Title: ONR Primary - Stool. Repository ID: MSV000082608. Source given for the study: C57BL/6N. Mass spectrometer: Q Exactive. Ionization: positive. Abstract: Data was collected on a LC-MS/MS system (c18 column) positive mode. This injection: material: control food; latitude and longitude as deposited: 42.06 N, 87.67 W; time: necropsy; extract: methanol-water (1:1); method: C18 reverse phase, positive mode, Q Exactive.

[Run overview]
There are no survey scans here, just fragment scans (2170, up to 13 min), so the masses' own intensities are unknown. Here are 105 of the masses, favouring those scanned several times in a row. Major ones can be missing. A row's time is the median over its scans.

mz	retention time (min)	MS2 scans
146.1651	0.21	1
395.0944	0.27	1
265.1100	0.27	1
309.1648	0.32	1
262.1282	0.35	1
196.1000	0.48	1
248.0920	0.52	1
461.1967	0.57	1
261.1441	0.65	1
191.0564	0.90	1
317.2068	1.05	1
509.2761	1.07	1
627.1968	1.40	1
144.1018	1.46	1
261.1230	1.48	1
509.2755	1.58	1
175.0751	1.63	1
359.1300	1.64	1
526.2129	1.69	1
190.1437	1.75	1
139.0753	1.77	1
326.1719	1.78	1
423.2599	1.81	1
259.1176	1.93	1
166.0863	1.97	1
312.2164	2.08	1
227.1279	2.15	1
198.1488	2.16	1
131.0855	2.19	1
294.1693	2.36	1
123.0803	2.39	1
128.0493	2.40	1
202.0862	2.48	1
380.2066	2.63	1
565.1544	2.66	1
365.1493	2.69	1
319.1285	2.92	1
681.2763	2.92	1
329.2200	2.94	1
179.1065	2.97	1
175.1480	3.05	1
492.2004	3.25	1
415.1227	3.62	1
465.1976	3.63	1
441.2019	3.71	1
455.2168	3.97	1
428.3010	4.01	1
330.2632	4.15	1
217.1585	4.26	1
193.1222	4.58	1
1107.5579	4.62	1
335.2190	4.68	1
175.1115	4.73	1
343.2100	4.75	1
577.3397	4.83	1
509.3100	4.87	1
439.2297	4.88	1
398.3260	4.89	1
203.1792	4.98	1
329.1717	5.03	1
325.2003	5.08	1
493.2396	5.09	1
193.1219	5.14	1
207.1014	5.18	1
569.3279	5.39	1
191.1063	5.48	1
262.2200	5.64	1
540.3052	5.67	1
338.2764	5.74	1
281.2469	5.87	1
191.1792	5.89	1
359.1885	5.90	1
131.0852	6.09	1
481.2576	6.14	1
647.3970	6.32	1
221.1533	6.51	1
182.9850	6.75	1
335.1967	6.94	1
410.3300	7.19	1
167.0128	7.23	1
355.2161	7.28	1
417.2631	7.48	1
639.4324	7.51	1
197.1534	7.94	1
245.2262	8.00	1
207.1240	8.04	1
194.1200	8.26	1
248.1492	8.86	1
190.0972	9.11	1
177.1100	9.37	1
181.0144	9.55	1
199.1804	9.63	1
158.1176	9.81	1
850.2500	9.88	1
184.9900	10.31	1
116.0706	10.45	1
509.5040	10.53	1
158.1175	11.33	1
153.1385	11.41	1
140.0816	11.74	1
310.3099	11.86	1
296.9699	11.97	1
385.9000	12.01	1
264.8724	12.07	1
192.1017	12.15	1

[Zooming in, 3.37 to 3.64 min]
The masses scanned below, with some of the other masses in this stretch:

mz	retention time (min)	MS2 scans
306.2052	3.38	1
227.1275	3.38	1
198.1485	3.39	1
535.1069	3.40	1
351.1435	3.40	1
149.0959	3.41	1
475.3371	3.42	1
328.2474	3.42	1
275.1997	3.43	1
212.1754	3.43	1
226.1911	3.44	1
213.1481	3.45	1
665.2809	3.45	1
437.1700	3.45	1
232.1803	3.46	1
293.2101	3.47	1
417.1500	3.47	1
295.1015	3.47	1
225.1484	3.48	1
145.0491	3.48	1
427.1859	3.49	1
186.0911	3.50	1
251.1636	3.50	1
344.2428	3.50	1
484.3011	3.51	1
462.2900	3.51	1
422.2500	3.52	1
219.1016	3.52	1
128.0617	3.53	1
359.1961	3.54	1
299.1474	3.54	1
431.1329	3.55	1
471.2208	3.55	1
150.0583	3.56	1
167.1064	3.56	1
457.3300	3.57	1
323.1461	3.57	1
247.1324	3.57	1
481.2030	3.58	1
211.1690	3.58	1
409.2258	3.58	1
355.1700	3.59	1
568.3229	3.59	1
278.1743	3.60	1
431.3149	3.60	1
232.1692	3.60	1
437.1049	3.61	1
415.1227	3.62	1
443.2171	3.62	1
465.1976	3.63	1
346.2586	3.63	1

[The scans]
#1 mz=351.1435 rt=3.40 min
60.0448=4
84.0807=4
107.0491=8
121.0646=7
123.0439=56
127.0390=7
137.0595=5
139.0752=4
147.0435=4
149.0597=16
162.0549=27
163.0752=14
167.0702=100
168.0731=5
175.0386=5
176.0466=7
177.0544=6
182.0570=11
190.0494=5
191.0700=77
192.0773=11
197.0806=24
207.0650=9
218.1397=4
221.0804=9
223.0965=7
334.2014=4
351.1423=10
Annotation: Ion C18H23O7+, likely [M+H]+ of C18H22O7; structure open. Estimated probability 0.90.
Assigned peaks: 351.1423 precursor | 223.0965 C12H15O4+ | 221.0804 C12H13O4+ | 207.0650 C11H11O4+ | 197.0806 C10H13O4+ | 192.0773 C11H12O3+• | 191.0700 C11H11O3+ | 182.0570 C9H10O4+• | 177.0544 C10H9O3+ | 175.0386 C10H7O3+ | 167.0702 C9H11O3+ | 163.0752 C10H11O2+ | 149.0597 C9H9O2+ | 139.0752 C8H11O2+ | 137.0595 C8H9O2+ | 127.0390 C6H7O3+ | 123.0439 C7H7O2+ | 121.0646 C8H9O+ | 107.0491 C7H7O+

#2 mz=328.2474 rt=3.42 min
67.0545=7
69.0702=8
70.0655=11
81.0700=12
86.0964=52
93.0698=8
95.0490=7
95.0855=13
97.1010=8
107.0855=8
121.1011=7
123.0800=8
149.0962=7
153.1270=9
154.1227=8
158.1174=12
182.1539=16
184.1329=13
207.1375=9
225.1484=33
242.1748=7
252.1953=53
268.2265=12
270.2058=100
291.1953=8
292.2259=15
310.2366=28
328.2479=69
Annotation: Ion C18H34NO4+, likely [M+H]+ of C18H33NO4; structure open. Estimated probability 0.73.
Assigned peaks: 328.2479 precursor | 310.2366 C18H32NO3+ (H2O lost) | 292.2259 C18H30NO2+ (2 H2O lost) | 270.2058 C15H28NO3+ (C3H6O lost) | 268.2265 C16H30NO2+ (C2H4O2 lost) | 252.1953 C15H26NO2+ (C3H8O2 lost) | 242.1748 C13H24NO3+ (C5H10O lost) | 225.1484 C13H21O3+ | 184.1329 C10H18NO2+ | 182.1539 C11H20NO+ | 158.1174 C8H16NO2+ | 154.1227 C9H16NO+ | 153.1270 C10H17O+ | 149.0962 C10H13O+ | 123.0800 C8H11O+ | 121.1011 C9H13+ | 107.0855 C8H11+ | 97.1010 C7H13+ | 95.0855 C7H11+ | 95.0490 C6H7O+ | 93.0698 C7H9+ | 86.0964 C5H12N+ | 81.0700 C6H9+ | 70.0655 C4H8N+ | 69.0702 C5H9+ | 67.0545 C5H7+

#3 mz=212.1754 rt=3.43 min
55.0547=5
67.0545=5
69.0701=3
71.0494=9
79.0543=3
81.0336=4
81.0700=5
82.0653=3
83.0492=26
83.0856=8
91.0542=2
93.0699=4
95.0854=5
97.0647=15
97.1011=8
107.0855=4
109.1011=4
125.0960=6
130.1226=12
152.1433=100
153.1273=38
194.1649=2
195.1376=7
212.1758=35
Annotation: Tentative composition C11H22N3O+. Estimated probability 0.70.
Assigned peaks: 212.1758 precursor | 153.1273 C10H17O+ (CH5N3 lost) | 152.1433 C10H18N+ (CH4N2O lost) | 130.1226 C7H16NO+ (C4H6N2 lost) | 125.0960 C8H13O+ (C3H9N3 lost) | 97.1011 C7H13+ | 97.0647 C6H9O+ | 95.0854 C7H11+ | 83.0856 C6H11+ | 83.0492 C5H7O+ | 81.0700 C6H9+ | 81.0336 C5H5O+ | 71.0494 C4H7O+ | 67.0545 C5H7+ | 55.0547 C4H7+

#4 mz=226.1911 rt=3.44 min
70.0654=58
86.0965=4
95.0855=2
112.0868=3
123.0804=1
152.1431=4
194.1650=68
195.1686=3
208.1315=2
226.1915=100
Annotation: Ion C12H24N3O+, likely [M+H]+ of C12H23N3O; structure open. Estimated probability 0.94.
Assigned peaks: 226.1915 precursor | 194.1650 C11H20N3+ (CH4O lost) | 152.1431 C10H18N+ (C2H6N2O lost) | 112.0868 C5H10N3+ | 86.0965 C5H12N+ | 70.0654 C4H8N+

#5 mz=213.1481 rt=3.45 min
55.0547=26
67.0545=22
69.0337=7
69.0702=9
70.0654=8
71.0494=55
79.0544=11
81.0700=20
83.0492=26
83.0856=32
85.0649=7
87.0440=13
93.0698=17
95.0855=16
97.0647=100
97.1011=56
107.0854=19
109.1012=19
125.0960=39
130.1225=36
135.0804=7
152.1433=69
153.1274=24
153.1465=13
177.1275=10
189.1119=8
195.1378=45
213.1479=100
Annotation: Composition C12H21O3+; not identified further. Estimated probability 1.00.
Assigned peaks: 213.1479 precursor | 195.1378 C12H19O2+ (H2O lost) | 177.1275 C12H17O+ (2 H2O lost) | 153.1274 C10H17O+ (C2H4O2 lost) | 135.0804 C9H11O+ | 125.0960 C8H13O+ (C4H8O2 lost) | 109.1012 C8H13+ | 107.0854 C8H11+ | 97.1011 C7H13+ | 97.0647 C6H9O+ | 95.0855 C7H11+ | 93.0698 C7H9+ | 87.0440 C4H7O2+ | 85.0649 C5H9O+ | 83.0856 C6H11+ | 83.0492 C5H7O+ | 81.0700 C6H9+ | 79.0544 C6H7+ | 71.0494 C4H7O+ | 69.0702 C5H9+ | 69.0337 C4H5O+ | 67.0545 C5H7+ | 55.0547 C4H7+

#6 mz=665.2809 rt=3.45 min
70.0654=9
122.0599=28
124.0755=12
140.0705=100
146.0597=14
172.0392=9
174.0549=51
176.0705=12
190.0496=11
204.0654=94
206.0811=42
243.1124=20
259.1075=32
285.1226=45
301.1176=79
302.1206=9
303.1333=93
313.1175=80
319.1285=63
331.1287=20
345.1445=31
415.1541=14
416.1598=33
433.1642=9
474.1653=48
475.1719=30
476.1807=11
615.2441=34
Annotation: Ion C34H41N4O10+, likely [M+H]+ of C34H40N4O10; structure open. Estimated probability 0.78.
Assigned peaks: 615.2441 C33H35N4O8+ | 476.1807 C26H26N3O6+ | 475.1719 C23H27N2O9+ | 474.1653 C26H24N3O6+ | 433.1642 C26H25O6+ | 416.1598 C24H22N3O4+ | 415.1541 C26H23O5+ | 345.1445 C18H21N2O5+ | 331.1287 C17H19N2O5+ | 319.1285 C16H19N2O5+ | 313.1175 C17H17N2O4+ | 303.1333 C16H19N2O4+ | 301.1176 C16H17N2O4+ | 285.1226 C16H17N2O3+ | 259.1075 C14H15N2O3+ | 243.1124 C14H15N2O2+ | 206.0811 C11H12NO3+ | 204.0654 C11H10NO3+ | 190.0496 C10H8NO3+ | 176.0705 C10H10NO2+ | 174.0549 C10H8NO2+ | 172.0392 C10H6NO2+ | 146.0597 C9H8NO+ | 140.0705 C7H10NO2+ | 124.0755 C7H10NO+ | 122.0599 C7H8NO+ | 70.0654 C4H8N+

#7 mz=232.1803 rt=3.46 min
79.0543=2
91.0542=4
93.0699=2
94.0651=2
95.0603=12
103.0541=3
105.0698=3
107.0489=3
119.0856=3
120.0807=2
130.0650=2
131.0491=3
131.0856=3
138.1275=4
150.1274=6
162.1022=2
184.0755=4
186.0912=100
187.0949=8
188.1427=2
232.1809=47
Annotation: Tentative composition C14H22N3+. This spectrum alone may not be enough to confirm it. Some main peaks are unassigned, so the spectrum may be mixed.

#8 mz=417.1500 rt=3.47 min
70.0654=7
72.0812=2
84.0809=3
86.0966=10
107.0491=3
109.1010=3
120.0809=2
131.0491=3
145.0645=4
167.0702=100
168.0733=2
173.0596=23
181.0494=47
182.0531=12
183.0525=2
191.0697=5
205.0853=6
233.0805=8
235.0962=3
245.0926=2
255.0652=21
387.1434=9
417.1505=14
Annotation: Tentative formulas, best first: C17H25N2O10+, score 0.84. Top candidate: [M+H]+ of C17H24N2O10. Under C17H25N2O10+: fragment formulas: 255.0652 C15H11O4+, 233.0805 C13H13O4+, 205.0853 C12H13O3+, 191.0697 C11H11O3+, 181.0494 C9H9O4+, 173.0596 C11H9O2+, 167.0702 C9H11O3+, 145.0645 C10H9O+, 86.0966 C5H12N+, 70.0654 C4H8N+. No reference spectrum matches.

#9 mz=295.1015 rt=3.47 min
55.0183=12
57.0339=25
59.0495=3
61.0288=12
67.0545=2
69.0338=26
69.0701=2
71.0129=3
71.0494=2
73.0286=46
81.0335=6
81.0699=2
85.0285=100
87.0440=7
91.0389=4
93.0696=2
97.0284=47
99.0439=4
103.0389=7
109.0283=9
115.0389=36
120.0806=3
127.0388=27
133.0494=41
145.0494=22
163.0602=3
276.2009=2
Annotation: Composition C11H19O9+; not identified further. Estimated probability 1.00.
Assigned peaks: 145.0494 C6H9O4+ | 133.0494 C5H9O4+ | 127.0388 C6H7O3+ | 115.0389 C5H7O3+ | 109.0283 C6H5O2+ | 103.0389 C4H7O3+ | 99.0439 C5H7O2+ | 97.0284 C5H5O2+ | 87.0440 C4H7O2+ | 85.0285 C4H5O2+ | 81.0335 C5H5O+ | 73.0286 C3H5O2+ | 69.0338 C4H5O+ | 61.0288 C2H5O2+ | 57.0339 C3H5O+ | 55.0183 C3H3O+

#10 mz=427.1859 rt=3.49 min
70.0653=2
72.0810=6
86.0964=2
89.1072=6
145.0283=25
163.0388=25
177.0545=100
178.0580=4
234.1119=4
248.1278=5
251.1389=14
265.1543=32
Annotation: Ion C23H27N2O6+, likely [M+H]+ of C23H26N2O6; structure open. Estimated probability 1.00. Class: Phenols.
Candidates for C23H26N2O6 [M+H]+, with the chance of each: COc1cc(C=CC(=O)NCCCCNC(=O)C=Cc2ccc(O)c(O)c2)ccc1O (in silico), p=0.20 | other, p=0.80
Assigned peaks: 265.1543 C14H21N2O3+ | 251.1389 C13H19N2O3+ | 248.1278 C14H18NO3+ | 177.0545 C10H9O3+ | 163.0388 C9H7O3+ | 145.0283 C9H5O2+ | 89.1072 C4H13N2+ | 72.0810 C4H10N+

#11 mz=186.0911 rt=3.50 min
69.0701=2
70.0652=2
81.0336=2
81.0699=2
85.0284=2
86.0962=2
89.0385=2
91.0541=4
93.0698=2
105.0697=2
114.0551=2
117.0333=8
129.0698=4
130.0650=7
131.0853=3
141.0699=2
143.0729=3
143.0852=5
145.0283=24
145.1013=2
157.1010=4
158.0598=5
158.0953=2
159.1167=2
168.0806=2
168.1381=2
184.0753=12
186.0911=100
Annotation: Precursor loses CO to 158.0953, C2H4 to 158.0598, HNCO to 143.0852. Small ions: 143.0852 C11H11+, 141.0699 C11H9+, 131.0853 C10H11+, 130.0650 C9H8N+, 129.0698 C10H9+, 105.0697 C8H9+, 93.0698 C7H9+, 91.0541 C7H7+, 89.0385 C7H5+, 81.0336 C5H5O+. Possible markers: 130.0650 (indole methylene), 91.0541 (benzyl or tropylium). No formula scored well. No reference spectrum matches.

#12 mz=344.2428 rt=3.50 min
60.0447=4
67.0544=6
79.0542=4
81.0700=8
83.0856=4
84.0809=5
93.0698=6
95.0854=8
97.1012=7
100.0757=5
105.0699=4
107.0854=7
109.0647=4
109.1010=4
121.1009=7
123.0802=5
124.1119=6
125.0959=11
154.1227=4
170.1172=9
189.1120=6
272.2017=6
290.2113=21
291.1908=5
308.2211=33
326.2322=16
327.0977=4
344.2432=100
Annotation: Composition C18H34NO5+; not identified further. Estimated probability 0.99.
Assigned peaks: 344.2432 precursor | 326.2322 C18H32NO4+ (H2O lost) | 308.2211 C18H30NO3+ (2 H2O lost) | 290.2113 C18H28NO2+ (3 H2O lost) | 272.2017 C18H26NO+ | 189.1120 C9H17O4+ | 170.1172 C9H16NO2+ | 154.1227 C9H16NO+ | 125.0959 C8H13O+ | 124.1119 C8H14N+ | 123.0802 C8H11O+ | 121.1009 C9H13+ | 109.1010 C8H13+ | 109.0647 C7H9O+ | 107.0854 C8H11+ | 105.0699 C8H9+ | 100.0757 C5H10NO+ | 97.1012 C7H13+ | 95.0854 C7H11+ | 93.0698 C7H9+ | 84.0809 C5H10N+ | 83.0856 C6H11+ | 81.0700 C6H9+ | 79.0542 C6H7+ | 67.0544 C5H7+ | 60.0447 C2H6NO+

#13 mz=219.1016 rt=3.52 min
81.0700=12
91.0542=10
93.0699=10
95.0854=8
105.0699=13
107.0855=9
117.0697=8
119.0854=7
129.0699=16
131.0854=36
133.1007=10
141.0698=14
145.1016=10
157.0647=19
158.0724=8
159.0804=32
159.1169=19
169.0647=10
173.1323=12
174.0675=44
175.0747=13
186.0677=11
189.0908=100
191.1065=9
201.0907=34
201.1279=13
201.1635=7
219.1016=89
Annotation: Composition C13H15O3+; not identified further. Estimated probability 1.00.
Assigned peaks: 219.1016 precursor | 201.0907 C13H13O2+ (H2O lost) | 191.1065 C12H15O2+ (CO lost) | 189.0908 C12H13O2+ (CH2O lost) | 186.0677 C12H10O2+• | 175.0747 C11H11O2+ (C2H4O lost) | 174.0675 C11H10O2+• | 169.0647 C12H9O+ | 159.0804 C11H11O+ (C2H4O2 lost) | 157.0647 C11H9O+ (C2H6O2 lost) | 145.1016 C11H13+ (C2H2O3 lost) | 141.0698 C11H9+ (C2H6O3 lost) | 133.1007 C10H13+ (C3H2O3 lost) | 131.0854 C10H11+ (C3H4O3 lost) | 129.0699 C10H9+ (C3H6O3 lost) | 119.0854 C9H11+ | 117.0697 C9H9+ | 107.0855 C8H11+ | 105.0699 C8H9+ | 95.0854 C7H11+ | 93.0699 C7H9+ | 91.0542 C7H7+ | 81.0700 C6H9+

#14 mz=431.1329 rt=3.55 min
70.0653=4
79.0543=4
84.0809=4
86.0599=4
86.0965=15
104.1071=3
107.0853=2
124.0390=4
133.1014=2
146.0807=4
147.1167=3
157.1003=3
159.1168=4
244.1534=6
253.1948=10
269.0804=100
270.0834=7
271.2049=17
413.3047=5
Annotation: Precursor loses C6H10O5 to 269.0804. Small ions: 86.0965 C5H12N+. Possible markers: 86.0965 (leucine or isoleucine immonium). No formula scored well. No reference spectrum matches.

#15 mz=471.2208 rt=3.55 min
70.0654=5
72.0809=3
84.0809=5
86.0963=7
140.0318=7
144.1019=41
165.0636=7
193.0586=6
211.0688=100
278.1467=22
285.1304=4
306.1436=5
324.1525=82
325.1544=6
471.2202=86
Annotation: Ion C22H32N4NaO6+, likely [M+Na]+ of C22H32N4O6; structure open. Estimated probability 0.93.
Assigned peaks: 471.2202 precursor | 324.1525 C13H23N3NaO5+ | 285.1304 C12H22NaO6+ | 278.1467 C12H21N3NaO3+ | 211.0688 C7H12N2NaO4+ | 193.0586 C7H10N2NaO3+ | 165.0636 C6H10N2NaO2+ | 144.1019 C7H14NO2+ | 140.0318 C4H7NNaO3+ | 86.0963 C5H12N+ | 84.0809 C5H10N+ | 70.0654 C4H8N+

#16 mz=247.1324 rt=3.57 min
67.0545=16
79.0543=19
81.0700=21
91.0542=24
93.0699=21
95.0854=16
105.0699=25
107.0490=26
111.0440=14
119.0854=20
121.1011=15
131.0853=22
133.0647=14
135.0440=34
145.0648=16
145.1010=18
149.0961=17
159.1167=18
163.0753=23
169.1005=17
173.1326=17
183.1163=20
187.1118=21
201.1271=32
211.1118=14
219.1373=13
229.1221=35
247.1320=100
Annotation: Composition C15H19O3+; not identified further. Estimated probability 1.00.
Assigned peaks: 247.1320 precursor | 229.1221 C15H17O2+ (H2O lost) | 219.1373 C14H19O2+ (CO lost) | 211.1118 C15H15O+ (2 H2O lost) | 201.1271 C14H17O+ (CH2O2 lost) | 187.1118 C13H15O+ (C2H4O2 lost) | 183.1163 C14H15+ (CH2O2 + H2O lost) | 173.1326 C13H17+ (C2H2O3 lost) | 169.1005 C13H13+ (C2H6O3 lost) | 163.0753 C10H11O2+ (C5H8O lost) | 159.1167 C12H15+ (C3H4O3 lost) | 149.0961 C10H13O+ (C5H6O2 lost) | 145.1010 C11H13+ | 145.0648 C10H9O+ | 135.0440 C8H7O2+ | 133.0647 C9H9O+ | 131.0853 C10H11+ | 121.1011 C9H13+ | 119.0854 C9H11+ | 111.0440 C6H7O2+ | 107.0490 C7H7O+ | 105.0699 C8H9+ | 95.0854 C7H11+ | 93.0699 C7H9+ | 91.0542 C7H7+ | 81.0700 C6H9+ | 79.0543 C6H7+ | 67.0545 C5H7+

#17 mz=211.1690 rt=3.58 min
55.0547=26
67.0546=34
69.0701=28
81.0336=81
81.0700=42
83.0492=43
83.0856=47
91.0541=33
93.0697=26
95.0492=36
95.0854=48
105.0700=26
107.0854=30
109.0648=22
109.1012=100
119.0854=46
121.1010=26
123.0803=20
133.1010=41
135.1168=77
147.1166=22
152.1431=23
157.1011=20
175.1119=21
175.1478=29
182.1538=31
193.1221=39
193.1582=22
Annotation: Precursor loses H2O to 193.1582, 2 H2O to 175.1478. Small ions: 152.1431 C10H18N+, 135.1168 C10H15+, 123.0803 C8H11O+, 121.1010 C9H13+, 109.1012 C8H13+, 109.0648 C7H9O+, 107.0854 C8H11+, 95.0854 C7H11+, 95.0492 C6H7O+, 93.0697 C7H9+, 83.0856 C6H11+, 83.0492 C5H7O+, 81.0700 C6H9+, 81.0336 C5H5O+, 69.0701 C5H9+, 67.0546 C5H7+, 55.0547 C4H7+. No formula scored well. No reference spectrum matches.

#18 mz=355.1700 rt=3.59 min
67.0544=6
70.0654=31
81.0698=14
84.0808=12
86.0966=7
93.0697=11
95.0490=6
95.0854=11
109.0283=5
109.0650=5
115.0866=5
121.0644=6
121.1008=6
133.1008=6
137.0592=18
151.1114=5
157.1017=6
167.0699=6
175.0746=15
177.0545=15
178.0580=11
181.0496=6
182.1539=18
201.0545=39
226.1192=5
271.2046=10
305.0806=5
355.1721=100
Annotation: Small ions: 157.1017 C12H13+, 151.1114 C10H15O+, 133.1008 C10H13+, 121.1008 C9H13+, 121.0644 C8H9O+, 115.0866 C5H11N2O+, 109.0650 C7H9O+, 109.0283 C6H5O2+, 95.0854 C7H11+, 95.0490 C6H7O+, 93.0697 C7H9+, 86.0966 C5H12N+, 84.0808 C5H10N+, 81.0698 C6H9+, 70.0654 C4H8N+, 67.0544 C5H7+. Possible markers: 84.0808 (lysine or pipecolate immonium), 70.0654 (proline immonium). No formula scored well. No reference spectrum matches.

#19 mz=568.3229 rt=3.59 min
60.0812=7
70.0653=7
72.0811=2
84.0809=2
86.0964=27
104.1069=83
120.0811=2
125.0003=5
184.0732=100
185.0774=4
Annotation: A weak lead: PC 18:1;O2, C26H50NO10P, [M+H]+. Estimated probability 0.83.
Assigned peaks: 184.0732 C5H15NO4P+ | 125.0003 C2H6O4P+ | 104.1069 C5H14NO+ | 86.0964 C5H12N+ | 70.0653 C4H8N+ | 60.0812 C3H10N+

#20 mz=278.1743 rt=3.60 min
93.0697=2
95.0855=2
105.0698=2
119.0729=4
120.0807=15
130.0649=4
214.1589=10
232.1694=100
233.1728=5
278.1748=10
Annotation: Ion C16H24NO3+, likely [M+H]+ of C16H23NO3; structure open. Estimated probability 0.99. Class: Carboxylic acids and derivatives.
Candidates for C16H23NO3 [M+H]+, with the chance of each: CCCCCC(=O)CNC(Cc1ccccc1)C(=O)O (in silico), p=0.18 | other, p=0.82
Assigned peaks: 278.1748 precursor | 232.1694 C15H22NO+ (CH2O2 lost) | 214.1589 C15H20N+ (CH2O2 + H2O lost) | 120.0807 C8H10N+

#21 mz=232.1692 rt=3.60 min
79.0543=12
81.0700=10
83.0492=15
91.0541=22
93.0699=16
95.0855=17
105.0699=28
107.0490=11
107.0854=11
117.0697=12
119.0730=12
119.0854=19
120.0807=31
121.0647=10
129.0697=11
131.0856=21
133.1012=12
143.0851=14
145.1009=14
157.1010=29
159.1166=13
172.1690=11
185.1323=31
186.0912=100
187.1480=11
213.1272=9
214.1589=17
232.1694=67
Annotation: Tentative composition C15H22NO+. Estimated probability 0.70.
Assigned peaks: 232.1694 precursor | 214.1589 C15H20N+ (H2O lost) | 187.1480 C14H19+ (CH3NO lost) | 185.1323 C14H17+ (CH5NO lost) | 159.1166 C12H15+ (C3H7NO lost) | 157.1010 C12H13+ (C3H9NO lost) | 145.1009 C11H13+ (C4H9NO lost) | 143.0851 C11H11+ (C4H11NO lost) | 133.1012 C10H13+ (C5H9NO lost) | 131.0856 C10H11+ | 129.0697 C10H9+ | 121.0647 C8H9O+ | 120.0807 C8H10N+ | 119.0854 C9H11+ | 119.0730 C8H9N+• | 117.0697 C9H9+ | 107.0854 C8H11+ | 107.0490 C7H7O+ | 105.0699 C8H9+ | 95.0855 C7H11+ | 93.0699 C7H9+ | 91.0541 C7H7+ | 83.0492 C5H7O+ | 81.0700 C6H9+ | 79.0543 C6H7+

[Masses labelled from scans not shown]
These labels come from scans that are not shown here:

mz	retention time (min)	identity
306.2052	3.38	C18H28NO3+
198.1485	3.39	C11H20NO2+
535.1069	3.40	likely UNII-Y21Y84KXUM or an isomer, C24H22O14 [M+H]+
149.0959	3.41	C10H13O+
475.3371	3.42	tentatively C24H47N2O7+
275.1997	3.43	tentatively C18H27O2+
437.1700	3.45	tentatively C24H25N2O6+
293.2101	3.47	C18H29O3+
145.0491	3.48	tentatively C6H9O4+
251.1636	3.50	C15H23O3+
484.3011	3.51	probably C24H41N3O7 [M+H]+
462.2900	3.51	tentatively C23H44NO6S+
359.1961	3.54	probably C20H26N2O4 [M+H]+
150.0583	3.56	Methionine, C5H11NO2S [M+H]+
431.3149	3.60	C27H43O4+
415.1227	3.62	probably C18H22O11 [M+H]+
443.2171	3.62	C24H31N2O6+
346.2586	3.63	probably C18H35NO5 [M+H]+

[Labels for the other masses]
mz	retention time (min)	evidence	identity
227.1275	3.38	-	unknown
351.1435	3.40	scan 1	probably C18H22O7 [M+H]+
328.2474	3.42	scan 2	probably C18H33NO4 [M+H]+
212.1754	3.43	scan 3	tentatively C11H22N3O+
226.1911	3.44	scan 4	probably C12H23N3O [M+H]+
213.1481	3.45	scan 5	C12H21O3+
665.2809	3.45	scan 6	probably C34H40N4O10 [M+H]+
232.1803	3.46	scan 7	tentatively C14H22N3+ (the spectrum may be mixed)
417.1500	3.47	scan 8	unknown
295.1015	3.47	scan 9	C11H19O9+
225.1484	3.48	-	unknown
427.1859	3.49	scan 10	probably C23H26N2O6 [M+H]+
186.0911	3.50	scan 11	unknown
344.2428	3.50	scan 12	C18H34NO5+
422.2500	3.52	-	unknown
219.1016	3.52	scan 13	C13H15O3+
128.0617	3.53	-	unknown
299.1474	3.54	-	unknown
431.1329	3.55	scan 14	unknown
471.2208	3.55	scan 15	probably C22H32N4O6 [M+Na]+
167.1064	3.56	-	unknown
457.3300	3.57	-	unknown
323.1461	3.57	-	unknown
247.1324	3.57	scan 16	C15H19O3+
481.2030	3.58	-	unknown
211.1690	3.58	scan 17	unknown
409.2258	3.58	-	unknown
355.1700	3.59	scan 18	unknown
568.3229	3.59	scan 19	tentatively PC 18:1;O2, C26H50NO10P [M+H]+
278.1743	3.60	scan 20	probably C16H23NO3 [M+H]+
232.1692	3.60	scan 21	tentatively C15H22NO+
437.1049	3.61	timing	probably [M+Na]+ of the molecule that gives 415.1227 (C18H22O11)
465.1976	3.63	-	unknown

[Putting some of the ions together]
- At 3.62 min, 2 masses probably come from one molecule, C18H22O11: 415.1227 [M+H]+ and 437.1049 [M+Na]+.